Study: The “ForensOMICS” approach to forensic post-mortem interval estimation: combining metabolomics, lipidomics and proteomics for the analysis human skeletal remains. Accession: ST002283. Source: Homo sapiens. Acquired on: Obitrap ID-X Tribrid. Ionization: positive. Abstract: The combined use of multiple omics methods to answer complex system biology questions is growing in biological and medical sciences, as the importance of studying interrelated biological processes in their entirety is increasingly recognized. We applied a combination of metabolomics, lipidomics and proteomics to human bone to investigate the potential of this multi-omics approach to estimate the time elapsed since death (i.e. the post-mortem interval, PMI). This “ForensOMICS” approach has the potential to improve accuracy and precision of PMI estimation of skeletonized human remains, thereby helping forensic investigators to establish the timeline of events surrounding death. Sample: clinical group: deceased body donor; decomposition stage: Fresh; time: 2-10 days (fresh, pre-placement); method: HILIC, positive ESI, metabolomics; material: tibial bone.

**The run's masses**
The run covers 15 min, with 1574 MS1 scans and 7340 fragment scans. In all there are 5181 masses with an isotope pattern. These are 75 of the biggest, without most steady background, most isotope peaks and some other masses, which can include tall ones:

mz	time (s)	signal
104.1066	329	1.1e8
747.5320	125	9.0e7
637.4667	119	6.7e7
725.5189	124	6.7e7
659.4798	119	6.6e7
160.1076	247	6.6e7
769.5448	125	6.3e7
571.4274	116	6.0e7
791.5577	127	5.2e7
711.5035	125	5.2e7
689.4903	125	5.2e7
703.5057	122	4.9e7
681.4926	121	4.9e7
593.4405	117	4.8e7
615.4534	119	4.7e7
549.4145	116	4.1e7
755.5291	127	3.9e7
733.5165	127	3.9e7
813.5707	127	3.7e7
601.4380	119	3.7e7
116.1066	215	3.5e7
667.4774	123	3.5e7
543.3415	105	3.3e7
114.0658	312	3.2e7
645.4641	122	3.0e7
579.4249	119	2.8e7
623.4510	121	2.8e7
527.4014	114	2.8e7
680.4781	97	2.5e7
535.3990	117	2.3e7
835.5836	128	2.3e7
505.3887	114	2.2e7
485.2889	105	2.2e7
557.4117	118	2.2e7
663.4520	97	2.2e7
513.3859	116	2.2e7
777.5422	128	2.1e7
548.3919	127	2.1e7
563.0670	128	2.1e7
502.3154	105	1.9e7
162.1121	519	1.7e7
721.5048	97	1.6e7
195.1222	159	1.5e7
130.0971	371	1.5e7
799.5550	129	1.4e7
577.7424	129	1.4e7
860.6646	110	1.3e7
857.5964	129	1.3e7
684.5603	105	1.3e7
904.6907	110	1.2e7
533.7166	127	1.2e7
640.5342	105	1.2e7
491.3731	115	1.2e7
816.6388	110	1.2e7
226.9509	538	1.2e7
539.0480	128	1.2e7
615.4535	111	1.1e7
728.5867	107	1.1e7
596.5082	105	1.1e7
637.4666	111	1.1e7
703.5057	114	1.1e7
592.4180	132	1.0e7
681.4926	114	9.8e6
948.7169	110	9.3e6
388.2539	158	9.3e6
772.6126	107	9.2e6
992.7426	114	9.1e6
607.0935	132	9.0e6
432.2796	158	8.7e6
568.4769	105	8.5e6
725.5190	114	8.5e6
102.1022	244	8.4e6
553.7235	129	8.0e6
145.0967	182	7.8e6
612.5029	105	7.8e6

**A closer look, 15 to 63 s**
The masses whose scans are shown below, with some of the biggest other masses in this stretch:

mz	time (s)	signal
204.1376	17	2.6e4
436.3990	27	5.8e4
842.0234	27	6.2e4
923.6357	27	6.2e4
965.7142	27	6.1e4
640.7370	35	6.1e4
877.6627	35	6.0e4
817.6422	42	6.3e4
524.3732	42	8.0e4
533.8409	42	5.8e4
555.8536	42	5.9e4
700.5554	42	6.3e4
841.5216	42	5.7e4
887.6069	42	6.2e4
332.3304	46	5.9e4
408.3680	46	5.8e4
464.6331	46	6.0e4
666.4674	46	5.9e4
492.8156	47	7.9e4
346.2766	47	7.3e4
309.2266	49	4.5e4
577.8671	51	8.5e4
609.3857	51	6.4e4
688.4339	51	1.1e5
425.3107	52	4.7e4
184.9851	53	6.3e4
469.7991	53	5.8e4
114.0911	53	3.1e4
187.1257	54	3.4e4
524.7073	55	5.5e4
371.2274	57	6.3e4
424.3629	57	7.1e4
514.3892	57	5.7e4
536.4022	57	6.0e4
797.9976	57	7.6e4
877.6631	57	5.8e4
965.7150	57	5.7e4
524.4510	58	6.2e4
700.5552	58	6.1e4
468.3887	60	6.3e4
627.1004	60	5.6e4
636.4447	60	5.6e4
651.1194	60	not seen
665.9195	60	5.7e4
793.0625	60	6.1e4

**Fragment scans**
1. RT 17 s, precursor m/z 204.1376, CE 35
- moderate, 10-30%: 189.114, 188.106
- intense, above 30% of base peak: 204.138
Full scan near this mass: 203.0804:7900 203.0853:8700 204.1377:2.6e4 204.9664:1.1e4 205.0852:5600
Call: C13H18NO+; most likely C13H17NO as [M+H]+. No structure assigned.
Peaks:
- m/z 204.138 C13H18NO+ precursor
- m/z 189.114 C12H15NO+•
- m/z 188.106 C12H14NO+

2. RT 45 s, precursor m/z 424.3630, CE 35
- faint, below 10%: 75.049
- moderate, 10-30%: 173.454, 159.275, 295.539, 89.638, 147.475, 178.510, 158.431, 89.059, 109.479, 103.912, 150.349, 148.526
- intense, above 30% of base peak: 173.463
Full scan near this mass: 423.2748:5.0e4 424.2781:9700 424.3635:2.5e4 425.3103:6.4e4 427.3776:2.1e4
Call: Best ion formula, uncertain: C22H50NO6+. This scan alone may not settle the call. Some main peaks are unassigned, so the spectrum may be mixed.

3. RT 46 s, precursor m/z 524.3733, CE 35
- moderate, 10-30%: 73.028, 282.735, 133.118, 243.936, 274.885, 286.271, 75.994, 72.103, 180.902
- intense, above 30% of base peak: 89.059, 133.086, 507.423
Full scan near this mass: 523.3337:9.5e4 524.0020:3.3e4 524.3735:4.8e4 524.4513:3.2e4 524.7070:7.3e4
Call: Formula: undetermined. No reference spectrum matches. The spectrum may be mixed.

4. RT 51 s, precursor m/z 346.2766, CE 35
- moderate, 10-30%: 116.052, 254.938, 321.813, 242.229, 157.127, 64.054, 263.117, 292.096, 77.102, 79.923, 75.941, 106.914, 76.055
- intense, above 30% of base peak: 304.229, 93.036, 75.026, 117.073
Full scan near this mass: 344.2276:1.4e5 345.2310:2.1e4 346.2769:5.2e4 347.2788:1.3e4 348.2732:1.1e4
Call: Losses from the precursor: C3H6 to 304.229. Formula candidates: C19H40NO2S+, score 0.18. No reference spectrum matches.

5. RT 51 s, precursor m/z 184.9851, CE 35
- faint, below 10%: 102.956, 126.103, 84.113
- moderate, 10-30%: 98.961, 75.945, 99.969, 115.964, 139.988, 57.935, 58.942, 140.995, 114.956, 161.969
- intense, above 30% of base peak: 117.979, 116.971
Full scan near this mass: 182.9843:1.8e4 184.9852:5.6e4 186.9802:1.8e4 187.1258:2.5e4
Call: Reads as inorganic or metal-containing ion.

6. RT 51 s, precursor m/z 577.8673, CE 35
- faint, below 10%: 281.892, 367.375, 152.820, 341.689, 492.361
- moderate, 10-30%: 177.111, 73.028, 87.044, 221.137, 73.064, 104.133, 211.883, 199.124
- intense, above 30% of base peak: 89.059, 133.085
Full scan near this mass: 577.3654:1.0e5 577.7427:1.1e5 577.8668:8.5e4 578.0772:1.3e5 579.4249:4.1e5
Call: Formula: undetermined. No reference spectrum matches. The spectrum may be mixed.

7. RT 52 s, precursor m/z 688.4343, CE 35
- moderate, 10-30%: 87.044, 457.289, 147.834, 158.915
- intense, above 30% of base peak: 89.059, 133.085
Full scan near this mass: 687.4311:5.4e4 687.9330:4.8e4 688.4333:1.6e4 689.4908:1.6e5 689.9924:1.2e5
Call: Formula: undetermined. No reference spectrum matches. The spectrum may be mixed.

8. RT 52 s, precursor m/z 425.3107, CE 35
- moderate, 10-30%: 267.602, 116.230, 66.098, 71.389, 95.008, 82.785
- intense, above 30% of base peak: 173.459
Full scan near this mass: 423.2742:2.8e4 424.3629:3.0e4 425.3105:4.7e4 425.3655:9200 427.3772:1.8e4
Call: Best ion formula, uncertain: C21H45O8+. This scan alone may not settle the call. Some main peaks are unassigned, so the spectrum may be mixed.

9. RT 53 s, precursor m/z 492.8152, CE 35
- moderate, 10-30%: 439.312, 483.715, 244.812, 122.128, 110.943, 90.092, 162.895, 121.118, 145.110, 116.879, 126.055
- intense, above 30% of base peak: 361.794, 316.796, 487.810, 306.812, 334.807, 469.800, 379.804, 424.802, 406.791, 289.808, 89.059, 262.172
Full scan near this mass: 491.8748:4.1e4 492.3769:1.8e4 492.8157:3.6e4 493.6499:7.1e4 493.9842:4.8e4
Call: Reads as inorganic or metal-containing ion.

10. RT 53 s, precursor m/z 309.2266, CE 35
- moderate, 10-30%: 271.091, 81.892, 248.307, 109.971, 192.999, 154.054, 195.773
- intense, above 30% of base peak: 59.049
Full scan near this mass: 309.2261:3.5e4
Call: [M+H]+ of C15H32O6; best candidate, uncertain: PPG (5), CC(O)COC(C)COC(C)COC(C)COC(C)CO. Some main peaks are unassigned, so the spectrum may be mixed.

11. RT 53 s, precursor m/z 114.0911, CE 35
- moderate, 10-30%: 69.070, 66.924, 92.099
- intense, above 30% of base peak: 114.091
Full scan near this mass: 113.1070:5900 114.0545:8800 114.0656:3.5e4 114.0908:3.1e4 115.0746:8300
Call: Ion formula C6H12NO+; adduct and structure open. The spectrum may be mixed.

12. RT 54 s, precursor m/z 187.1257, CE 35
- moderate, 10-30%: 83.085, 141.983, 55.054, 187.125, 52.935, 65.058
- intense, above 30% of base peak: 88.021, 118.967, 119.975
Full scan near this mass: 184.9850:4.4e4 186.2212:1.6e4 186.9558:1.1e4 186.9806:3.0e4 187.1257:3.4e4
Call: [M+H]+ of C9H18N2S; a weak lead is 3-cyclohexyl-1,1-dimethylthiourea, CN(C)C(=S)NC1CCCCC1 or something close to it. Some main peaks are unassigned, so the spectrum may be mixed. The spectrum may be mixed.

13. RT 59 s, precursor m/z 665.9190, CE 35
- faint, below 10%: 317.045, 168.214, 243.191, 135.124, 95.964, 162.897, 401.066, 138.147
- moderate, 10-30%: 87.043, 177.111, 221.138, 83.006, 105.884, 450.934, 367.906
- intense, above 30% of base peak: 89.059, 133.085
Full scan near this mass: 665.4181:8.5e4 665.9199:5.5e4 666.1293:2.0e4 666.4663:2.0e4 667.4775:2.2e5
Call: Formula: undetermined. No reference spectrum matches. The spectrum may be mixed.

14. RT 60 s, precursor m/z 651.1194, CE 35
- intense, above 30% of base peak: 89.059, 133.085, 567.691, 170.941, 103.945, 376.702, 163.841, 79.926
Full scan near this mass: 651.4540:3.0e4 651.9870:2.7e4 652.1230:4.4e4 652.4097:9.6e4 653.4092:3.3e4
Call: Reads as inorganic or metal-containing ion.

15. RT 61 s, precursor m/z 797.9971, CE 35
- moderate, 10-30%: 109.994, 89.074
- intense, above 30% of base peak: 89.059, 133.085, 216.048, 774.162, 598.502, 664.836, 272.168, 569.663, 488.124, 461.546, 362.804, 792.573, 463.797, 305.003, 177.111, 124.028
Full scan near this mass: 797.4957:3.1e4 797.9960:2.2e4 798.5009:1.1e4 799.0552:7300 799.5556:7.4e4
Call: Formula: undetermined. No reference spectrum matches. The spectrum may be mixed.

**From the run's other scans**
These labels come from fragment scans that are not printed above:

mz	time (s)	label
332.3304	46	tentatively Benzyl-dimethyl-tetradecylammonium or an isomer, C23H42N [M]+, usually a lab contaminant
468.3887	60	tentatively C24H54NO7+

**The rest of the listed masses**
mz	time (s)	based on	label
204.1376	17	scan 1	probably C13H17NO [M+H]+
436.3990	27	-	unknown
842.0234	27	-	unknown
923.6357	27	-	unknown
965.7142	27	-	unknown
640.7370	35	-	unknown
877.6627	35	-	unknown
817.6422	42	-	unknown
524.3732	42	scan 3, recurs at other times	unknown (perhaps background, or a peak's tail)
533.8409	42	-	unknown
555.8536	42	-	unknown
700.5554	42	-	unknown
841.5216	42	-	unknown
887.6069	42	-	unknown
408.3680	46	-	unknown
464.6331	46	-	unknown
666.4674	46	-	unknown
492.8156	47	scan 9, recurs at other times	probably an inorganic or metal-containing ion (perhaps background, or a peak's tail)
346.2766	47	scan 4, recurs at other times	unknown (perhaps background, or a peak's tail)
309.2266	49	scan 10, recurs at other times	tentatively PPG (5), C15H32O6 [M+H]+ (the spectrum may be mixed), usually a lab contaminant (perhaps background, or a peak's tail)
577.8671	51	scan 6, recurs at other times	unknown (perhaps background, or a peak's tail)
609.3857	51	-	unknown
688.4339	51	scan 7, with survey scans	probably an isotope peak of 687.4306
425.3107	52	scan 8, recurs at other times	tentatively C21H45O8+ (the spectrum may be mixed) (perhaps background, or a peak's tail)
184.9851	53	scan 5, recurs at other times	probably an inorganic or metal-containing ion (perhaps background, or a peak's tail)
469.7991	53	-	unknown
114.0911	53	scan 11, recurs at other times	probably C6H12NO+ (the spectrum may be mixed) (perhaps background, or a peak's tail)
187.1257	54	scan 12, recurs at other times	tentatively 3-cyclohexyl-1,1-dimethylthiourea or an isomer, C9H18N2S [M+H]+ (the spectrum may be mixed) (perhaps background, or a peak's tail)
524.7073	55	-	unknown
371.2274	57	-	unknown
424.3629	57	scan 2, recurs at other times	tentatively C22H50NO6+ (the spectrum may be mixed) (perhaps background, or a peak's tail)
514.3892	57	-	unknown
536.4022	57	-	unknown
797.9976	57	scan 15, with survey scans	probably an isotope peak of 797.4957
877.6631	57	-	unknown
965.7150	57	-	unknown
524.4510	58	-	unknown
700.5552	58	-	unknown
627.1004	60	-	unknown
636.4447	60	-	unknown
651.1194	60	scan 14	probably an inorganic or metal-containing ion (not in the survey scan, so doubtful)
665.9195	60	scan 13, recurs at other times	unknown (perhaps background, or a peak's tail)
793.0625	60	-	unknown